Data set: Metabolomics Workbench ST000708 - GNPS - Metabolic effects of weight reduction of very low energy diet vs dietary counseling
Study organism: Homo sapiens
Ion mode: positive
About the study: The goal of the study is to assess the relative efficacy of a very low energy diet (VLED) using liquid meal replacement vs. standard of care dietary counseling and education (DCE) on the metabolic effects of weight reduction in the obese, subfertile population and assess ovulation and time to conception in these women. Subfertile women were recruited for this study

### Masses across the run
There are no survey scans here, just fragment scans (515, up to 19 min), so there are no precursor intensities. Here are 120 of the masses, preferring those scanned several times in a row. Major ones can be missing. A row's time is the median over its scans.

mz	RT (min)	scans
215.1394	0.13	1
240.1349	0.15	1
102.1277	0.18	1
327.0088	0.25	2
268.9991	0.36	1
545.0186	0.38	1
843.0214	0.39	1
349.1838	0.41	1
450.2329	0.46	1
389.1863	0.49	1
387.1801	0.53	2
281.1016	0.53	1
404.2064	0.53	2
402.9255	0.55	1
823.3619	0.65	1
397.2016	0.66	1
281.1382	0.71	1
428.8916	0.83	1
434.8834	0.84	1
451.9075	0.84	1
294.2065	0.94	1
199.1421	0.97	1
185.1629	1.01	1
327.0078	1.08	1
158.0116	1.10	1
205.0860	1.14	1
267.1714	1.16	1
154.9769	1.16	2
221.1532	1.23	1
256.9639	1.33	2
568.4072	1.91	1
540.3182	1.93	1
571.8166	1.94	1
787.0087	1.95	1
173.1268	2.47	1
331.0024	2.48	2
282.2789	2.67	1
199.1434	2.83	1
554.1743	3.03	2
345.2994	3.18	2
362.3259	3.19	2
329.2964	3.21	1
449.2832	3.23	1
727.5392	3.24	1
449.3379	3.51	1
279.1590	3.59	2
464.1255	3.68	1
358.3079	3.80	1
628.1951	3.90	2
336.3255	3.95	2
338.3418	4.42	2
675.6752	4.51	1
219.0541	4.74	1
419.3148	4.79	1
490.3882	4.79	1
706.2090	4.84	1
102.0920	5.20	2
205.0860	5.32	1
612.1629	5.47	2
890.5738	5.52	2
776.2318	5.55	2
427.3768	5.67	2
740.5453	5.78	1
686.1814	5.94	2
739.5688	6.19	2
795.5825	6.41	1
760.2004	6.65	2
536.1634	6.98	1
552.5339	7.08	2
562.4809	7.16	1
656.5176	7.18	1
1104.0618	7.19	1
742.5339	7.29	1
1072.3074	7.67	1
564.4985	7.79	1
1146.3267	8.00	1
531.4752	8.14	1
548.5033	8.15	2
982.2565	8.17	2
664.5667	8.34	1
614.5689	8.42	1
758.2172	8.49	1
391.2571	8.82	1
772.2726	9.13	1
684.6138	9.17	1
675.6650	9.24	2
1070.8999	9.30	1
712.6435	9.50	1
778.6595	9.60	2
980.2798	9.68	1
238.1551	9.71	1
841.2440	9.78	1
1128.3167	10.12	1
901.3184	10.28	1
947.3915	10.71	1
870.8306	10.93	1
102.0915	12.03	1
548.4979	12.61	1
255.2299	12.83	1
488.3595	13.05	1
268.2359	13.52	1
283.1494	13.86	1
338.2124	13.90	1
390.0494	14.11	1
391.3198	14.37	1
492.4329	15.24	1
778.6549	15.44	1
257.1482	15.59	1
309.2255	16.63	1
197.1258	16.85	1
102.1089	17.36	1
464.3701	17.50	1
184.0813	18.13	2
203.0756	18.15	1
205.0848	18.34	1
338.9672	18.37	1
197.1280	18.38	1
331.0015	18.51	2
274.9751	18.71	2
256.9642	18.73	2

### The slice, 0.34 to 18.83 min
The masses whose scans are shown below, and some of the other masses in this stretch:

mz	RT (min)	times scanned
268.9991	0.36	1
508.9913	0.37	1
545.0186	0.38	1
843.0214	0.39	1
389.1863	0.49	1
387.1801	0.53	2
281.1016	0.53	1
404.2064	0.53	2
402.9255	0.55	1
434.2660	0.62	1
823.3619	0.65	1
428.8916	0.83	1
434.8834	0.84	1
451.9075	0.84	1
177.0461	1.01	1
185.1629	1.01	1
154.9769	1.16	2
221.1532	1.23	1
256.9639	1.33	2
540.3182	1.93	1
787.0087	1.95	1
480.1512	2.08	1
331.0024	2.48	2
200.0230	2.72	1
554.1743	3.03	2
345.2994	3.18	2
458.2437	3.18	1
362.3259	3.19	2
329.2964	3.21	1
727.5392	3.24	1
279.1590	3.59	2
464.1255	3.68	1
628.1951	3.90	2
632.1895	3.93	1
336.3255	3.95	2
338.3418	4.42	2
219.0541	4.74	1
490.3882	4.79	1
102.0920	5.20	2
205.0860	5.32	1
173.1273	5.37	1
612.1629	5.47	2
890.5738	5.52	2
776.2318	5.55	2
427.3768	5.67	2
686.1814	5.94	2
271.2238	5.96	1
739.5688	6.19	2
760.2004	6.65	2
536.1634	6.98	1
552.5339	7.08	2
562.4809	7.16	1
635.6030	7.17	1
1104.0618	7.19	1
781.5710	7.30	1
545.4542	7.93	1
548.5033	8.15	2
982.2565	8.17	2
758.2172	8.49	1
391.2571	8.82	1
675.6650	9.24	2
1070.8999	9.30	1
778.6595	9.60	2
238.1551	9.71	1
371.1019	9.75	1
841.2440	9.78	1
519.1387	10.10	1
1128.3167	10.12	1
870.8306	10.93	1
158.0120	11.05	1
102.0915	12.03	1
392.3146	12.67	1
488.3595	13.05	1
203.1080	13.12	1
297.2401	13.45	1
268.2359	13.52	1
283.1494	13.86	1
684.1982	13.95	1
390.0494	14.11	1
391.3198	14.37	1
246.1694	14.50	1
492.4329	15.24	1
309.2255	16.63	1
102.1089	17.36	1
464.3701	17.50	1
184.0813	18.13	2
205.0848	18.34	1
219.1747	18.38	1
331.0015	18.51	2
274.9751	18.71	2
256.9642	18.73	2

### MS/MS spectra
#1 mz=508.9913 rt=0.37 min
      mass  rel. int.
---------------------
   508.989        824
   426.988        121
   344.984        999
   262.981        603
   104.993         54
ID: Reads as inorganic or metal-containing ion. Confidence 0.80.

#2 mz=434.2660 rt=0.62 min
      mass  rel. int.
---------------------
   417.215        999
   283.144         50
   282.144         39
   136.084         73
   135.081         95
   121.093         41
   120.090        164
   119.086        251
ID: Low-mass fragments fit 135.081 C9H11O+, 119.086 C9H11+. No formula scored well. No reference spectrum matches.

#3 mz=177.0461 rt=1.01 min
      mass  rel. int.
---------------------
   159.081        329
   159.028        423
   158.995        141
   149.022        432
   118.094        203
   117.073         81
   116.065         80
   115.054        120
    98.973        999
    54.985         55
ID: Reads as metal adduct ion. Confidence 0.84.

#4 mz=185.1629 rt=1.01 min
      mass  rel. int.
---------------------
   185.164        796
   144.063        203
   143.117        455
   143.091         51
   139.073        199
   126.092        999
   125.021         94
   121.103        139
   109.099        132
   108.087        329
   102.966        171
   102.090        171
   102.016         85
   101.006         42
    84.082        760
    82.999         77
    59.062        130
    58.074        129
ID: Mass differences fit C3H6 to 143.117. No formula scored well. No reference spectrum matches.

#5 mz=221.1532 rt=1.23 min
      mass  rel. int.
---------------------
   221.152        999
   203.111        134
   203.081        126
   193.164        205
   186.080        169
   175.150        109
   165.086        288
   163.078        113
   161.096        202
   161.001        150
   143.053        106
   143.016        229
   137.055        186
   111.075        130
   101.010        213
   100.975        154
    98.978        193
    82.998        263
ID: Tentative composition C14H21O2+. Much of the strong signal is not assigned to this ion.

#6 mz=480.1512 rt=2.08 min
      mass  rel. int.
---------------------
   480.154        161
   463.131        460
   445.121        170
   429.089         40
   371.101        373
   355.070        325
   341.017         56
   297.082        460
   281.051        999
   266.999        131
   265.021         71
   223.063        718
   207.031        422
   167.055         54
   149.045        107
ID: No formula scored well. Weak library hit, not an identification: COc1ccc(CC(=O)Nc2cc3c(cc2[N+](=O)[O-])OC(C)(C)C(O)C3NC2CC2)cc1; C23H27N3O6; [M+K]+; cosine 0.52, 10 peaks.

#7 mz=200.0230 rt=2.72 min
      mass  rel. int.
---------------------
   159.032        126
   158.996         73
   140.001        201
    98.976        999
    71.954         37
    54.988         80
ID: Probably not a sample metabolite as such: calcium adduct ion, CaC6H10NO4+. Confidence 0.80.

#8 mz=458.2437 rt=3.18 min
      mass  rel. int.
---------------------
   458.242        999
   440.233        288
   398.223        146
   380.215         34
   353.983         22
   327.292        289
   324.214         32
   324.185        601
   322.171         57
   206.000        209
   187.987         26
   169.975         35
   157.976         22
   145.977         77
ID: Mass differences fit H2O to 440.233, C2H4O2 to 398.223. No formula scored well. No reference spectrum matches.

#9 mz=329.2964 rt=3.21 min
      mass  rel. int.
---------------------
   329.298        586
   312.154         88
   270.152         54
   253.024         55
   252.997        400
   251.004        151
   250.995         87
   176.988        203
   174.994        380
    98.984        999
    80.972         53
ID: Tentative composition C20H42OP+. This ion alone may not settle the call. Much of the strong signal is not assigned to this ion.

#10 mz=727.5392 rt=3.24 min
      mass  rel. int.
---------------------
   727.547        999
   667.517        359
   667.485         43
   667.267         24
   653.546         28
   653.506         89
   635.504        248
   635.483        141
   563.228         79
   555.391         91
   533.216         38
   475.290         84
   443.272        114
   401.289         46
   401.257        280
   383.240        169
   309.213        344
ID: Mass differences fit C2H4O2 to 667.517. Ranked ion formulas (unconfirmed): C40H76N2O7P+, score 0.11. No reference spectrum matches.

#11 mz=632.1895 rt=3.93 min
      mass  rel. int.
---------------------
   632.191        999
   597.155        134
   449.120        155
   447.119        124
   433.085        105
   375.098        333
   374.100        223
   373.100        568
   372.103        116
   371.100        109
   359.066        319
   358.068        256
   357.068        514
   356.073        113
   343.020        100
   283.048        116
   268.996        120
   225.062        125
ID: Mass differences fit H2O + NH3 to 597.155. No formula scored well. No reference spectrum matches.

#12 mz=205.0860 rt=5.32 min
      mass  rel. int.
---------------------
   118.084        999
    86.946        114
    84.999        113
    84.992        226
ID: Tentative composition C12H13O3+.

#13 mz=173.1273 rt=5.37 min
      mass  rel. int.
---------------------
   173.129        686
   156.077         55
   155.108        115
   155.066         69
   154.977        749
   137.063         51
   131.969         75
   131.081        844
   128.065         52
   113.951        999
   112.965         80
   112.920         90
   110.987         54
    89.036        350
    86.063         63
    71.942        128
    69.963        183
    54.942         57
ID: Mass differences fit C3H6 to 131.081. Low-mass fragments fit 131.081 C5H11N2O2+. No formula scored well. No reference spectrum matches.

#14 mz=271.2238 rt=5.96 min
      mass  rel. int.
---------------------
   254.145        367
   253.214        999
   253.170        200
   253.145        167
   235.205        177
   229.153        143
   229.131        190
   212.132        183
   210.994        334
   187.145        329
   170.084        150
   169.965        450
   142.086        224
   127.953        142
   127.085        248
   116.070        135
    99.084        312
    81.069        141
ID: Mass differences fit H2O to 253.214. No formula scored well. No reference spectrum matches.

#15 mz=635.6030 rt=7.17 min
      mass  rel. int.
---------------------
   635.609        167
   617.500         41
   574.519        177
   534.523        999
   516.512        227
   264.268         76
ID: Reads as inorganic or metal-containing ion. Confidence 0.80.

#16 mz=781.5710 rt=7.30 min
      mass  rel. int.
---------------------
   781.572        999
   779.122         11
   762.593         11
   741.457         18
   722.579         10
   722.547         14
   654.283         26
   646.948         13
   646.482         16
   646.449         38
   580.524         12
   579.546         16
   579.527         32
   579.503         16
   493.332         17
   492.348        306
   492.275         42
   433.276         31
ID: Tentative composition C43H83NaO8P+. This ion alone may not settle the call.

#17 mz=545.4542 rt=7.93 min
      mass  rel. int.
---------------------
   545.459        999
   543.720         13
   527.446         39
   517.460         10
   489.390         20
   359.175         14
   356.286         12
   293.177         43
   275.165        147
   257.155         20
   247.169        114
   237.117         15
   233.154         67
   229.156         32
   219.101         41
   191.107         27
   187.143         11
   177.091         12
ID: Tentative composition C35H61O4+. Confidence 0.86.
Peaks:
  177.091 = C11H13O2+
  191.107 = C12H15O2+
  219.101 = C13H15O3+
  233.154 = C15H21O2+
  247.169 = C16H23O2+
  257.155 = C17H21O2+
  275.165 = C17H23O3+
  293.177 = C17H25O4+
  489.390 = C31H53O4+ (C4H8 lost)
  517.460 = C34H61O3+ (CO lost)
  527.446 = C35H59O3+ (H2O lost)
  545.459 = C35H61O4+ (precursor)

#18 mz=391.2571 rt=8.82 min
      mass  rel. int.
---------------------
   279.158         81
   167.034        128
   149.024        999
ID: Ranked ion formulas (unconfirmed): C22H35N2O4+, score 0.26. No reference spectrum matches.

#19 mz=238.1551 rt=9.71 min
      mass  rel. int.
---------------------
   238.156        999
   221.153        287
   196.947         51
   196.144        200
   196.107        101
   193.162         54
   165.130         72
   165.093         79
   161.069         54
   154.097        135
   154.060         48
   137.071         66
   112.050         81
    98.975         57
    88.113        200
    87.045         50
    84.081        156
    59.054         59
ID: Mass differences fit C2H2O to 196.144, C3H6 to 196.107. Low-mass fragments fit 84.081 C5H10N+. No formula scored well. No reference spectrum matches.

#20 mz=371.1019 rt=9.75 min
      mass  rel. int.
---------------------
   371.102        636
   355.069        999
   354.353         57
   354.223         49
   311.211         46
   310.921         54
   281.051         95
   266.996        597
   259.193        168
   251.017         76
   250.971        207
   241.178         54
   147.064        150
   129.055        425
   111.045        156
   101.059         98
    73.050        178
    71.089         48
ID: Reads as siloxane background ion. Confidence 0.95.

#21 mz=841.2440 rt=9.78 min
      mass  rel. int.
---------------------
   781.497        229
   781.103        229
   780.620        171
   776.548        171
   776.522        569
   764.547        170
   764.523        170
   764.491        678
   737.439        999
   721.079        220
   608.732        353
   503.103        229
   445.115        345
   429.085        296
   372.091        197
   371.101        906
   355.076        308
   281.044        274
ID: Reads as siloxane background ion. This scan alone may not settle the call. Confidence 0.93.

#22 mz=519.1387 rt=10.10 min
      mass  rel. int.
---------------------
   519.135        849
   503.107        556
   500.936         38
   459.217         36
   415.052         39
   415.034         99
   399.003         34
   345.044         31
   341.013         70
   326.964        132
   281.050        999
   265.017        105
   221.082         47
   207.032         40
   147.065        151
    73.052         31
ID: Reads as siloxane background ion. Confidence 0.95.

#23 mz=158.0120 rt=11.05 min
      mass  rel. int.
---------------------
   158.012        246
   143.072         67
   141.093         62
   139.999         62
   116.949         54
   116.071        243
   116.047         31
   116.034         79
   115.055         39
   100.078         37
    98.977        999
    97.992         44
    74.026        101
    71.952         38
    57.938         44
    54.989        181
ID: Reads as inorganic or metal-containing ion. Confidence 0.80.

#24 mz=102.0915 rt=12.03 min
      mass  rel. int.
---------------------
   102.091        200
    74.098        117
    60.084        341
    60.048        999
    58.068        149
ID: Tentative composition C5H12NO+. Much of the strong signal is not assigned to this ion.

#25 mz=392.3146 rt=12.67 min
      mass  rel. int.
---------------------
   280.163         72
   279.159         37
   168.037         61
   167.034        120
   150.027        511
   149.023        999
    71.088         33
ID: Tentative composition C24H42NO3+. The call may need more than this one scan. Confidence 0.72.
Peaks:
  149.023 = C8H5O3+

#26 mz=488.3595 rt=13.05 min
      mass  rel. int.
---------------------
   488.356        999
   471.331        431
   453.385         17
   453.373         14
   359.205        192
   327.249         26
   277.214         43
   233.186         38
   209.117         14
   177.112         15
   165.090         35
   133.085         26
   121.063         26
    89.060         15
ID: Tentatively CC(C)(C)CC(C)(C)c1ccc(OCCOCCOCCOCCOCCOCCO)cc1 or a related isomer (C26H46O7, [M+NH4]+). Confidence 0.53. Class: Benzene and substituted derivatives.
Ranked candidates for C26H46O7 [M+NH4]+:
  0.46 CC(C)(C)CC(C)(C)c1ccc(OCCOCCOCCOCCOCCOCCO)cc1
  0.54 not listed
Peaks:
  121.063 = C8H9O+
  165.090 = C10H13O2+
  359.205 = C18H31O7+ (C8H19N lost)
  471.331 = C26H47O7+ (NH3 lost)
  488.356 = C26H50NO7+ (precursor)

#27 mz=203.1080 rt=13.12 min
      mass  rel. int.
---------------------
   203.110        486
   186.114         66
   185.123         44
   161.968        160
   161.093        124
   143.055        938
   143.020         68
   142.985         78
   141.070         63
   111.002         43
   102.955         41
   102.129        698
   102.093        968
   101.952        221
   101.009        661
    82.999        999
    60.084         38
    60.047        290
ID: Low-mass fragments fit 141.070 C11H9+. No formula scored well. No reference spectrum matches.

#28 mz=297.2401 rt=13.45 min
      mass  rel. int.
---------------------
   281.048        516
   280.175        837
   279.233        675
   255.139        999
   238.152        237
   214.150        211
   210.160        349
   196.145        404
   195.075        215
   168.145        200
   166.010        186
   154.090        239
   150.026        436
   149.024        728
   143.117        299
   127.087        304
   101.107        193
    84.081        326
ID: Low-mass fragments fit 84.081 C5H10N+. No formula scored well. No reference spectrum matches.

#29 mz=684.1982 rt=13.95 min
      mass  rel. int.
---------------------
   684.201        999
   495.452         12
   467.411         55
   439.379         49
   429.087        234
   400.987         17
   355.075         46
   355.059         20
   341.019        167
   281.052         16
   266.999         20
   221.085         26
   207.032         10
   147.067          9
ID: Reads as siloxane background ion. Confidence 0.95.

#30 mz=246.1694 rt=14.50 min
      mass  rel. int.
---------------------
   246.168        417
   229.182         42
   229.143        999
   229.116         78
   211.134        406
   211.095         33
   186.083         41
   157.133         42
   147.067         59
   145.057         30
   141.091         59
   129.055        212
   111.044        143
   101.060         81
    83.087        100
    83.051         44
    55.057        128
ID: Tentative composition C12H24NO4+. Confidence 0.67.
Peaks:
  83.087 = C6H11+ (C6H13NO4 lost)
  101.060 = C5H9O2+ (C7H15NO2 lost)
  111.044 = C6H7O2+
  129.055 = C6H9O3+ (C6H15NO lost)
  141.091 = C8H13O2+ (C4H11NO2 lost)
  211.134 = C12H19O3+ (H2O + NH3 lost)
  229.143 = C12H21O4+ (NH3 lost)
  246.168 = C12H24NO4+ (precursor)

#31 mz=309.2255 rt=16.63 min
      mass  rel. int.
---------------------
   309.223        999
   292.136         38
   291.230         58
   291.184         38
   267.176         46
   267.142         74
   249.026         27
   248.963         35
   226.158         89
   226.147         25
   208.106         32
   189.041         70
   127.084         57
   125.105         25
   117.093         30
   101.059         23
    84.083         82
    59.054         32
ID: No formula scored well. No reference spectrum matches.

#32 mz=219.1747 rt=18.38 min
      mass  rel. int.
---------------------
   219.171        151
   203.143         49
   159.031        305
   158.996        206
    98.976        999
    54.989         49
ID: Tentative composition C15H23O+. The call may need more than this one scan. Much of the strong signal is not assigned to this ion.

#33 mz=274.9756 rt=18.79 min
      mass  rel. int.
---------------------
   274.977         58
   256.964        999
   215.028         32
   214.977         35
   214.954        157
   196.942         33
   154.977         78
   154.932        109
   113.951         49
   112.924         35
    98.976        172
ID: Reads as inorganic or metal-containing ion. Confidence 0.80.

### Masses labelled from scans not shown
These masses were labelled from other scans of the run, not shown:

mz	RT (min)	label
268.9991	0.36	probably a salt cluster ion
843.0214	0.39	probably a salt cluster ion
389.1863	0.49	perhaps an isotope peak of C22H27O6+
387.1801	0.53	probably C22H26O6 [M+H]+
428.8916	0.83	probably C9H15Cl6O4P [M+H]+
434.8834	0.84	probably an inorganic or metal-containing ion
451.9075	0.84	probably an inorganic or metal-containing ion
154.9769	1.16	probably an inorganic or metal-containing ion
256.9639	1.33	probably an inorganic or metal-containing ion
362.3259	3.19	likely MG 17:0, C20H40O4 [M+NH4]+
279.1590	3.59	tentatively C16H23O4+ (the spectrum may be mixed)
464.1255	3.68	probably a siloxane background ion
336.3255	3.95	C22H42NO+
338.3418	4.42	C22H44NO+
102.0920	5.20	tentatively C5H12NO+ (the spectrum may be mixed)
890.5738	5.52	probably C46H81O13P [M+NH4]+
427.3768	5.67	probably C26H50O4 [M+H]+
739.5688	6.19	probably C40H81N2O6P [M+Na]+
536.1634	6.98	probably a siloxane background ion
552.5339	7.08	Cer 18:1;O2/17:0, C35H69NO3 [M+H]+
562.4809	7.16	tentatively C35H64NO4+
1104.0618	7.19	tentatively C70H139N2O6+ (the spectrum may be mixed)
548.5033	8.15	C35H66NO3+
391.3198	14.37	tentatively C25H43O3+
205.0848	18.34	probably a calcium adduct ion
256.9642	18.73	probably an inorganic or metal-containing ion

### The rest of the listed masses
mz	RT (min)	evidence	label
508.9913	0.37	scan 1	probably an inorganic or metal-containing ion
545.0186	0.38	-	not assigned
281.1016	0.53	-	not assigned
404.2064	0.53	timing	probably [M+NH4]+ of the molecule that gives 387.1801 (C22H26O6)
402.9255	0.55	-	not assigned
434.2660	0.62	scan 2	not assigned
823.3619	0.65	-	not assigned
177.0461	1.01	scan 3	probably a metal adduct ion
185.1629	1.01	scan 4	not assigned
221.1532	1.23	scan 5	tentatively C14H21O2+ (the spectrum may be mixed)
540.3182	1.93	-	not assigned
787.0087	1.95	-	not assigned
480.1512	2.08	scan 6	not assigned
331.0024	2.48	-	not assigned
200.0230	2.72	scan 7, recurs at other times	probably a calcium adduct ion (perhaps background, or a peak's tail)
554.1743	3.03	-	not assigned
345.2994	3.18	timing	probably [M+H]+ of the molecule that gives 362.3259 (likely MG 17:0)
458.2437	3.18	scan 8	not assigned
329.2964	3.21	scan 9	tentatively C20H42OP+ (the spectrum may be mixed)
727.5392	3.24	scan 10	not assigned
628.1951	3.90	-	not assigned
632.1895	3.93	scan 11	not assigned
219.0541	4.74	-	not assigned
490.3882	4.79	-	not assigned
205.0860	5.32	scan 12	tentatively C12H13O3+
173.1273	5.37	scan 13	not assigned
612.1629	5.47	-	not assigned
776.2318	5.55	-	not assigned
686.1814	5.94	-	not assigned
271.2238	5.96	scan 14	not assigned
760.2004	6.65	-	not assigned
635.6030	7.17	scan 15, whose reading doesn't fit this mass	not assigned
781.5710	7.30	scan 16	tentatively C43H83NaO8P+
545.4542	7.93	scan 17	tentatively C35H61O4+
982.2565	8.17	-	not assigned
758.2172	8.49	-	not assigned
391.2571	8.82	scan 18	not assigned
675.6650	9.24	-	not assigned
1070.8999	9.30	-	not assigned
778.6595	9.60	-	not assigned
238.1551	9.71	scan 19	not assigned
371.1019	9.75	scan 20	probably a siloxane background ion
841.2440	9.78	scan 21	probably a siloxane background ion
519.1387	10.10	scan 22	probably a siloxane background ion
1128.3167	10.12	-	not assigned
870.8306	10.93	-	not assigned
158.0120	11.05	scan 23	probably an inorganic or metal-containing ion
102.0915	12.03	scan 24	tentatively C5H12NO+ (the spectrum may be mixed)
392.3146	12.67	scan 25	tentatively C24H42NO3+
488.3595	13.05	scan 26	tentatively CC(C)(C)CC(C)(C)c1ccc(OCCOCCOCCOCCOCCOCCO)cc1 or an isomer, C26H46O7 [M+NH4]+, usually a lab contaminant
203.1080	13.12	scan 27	not assigned
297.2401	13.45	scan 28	not assigned
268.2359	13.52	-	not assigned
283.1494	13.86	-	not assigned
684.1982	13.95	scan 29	probably a siloxane background ion
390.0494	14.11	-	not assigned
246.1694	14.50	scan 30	tentatively C12H24NO4+
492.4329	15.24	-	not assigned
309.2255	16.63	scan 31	not assigned
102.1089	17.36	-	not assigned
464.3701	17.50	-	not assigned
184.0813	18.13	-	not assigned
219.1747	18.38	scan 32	tentatively C15H23O+ (the spectrum may be mixed)
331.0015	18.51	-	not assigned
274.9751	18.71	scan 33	probably an inorganic or metal-containing ion

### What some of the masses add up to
- At 0.53 min, 2 masses probably come from one molecule, C22H26O6: 387.1801 [M+H]+ and 404.2064 [M+NH4]+.
- At 3.19 min, 2 masses probably come from one molecule, likely MG 17:0 (C20H40O4): 362.3259 [M+NH4]+ and 345.2994 [M+H]+.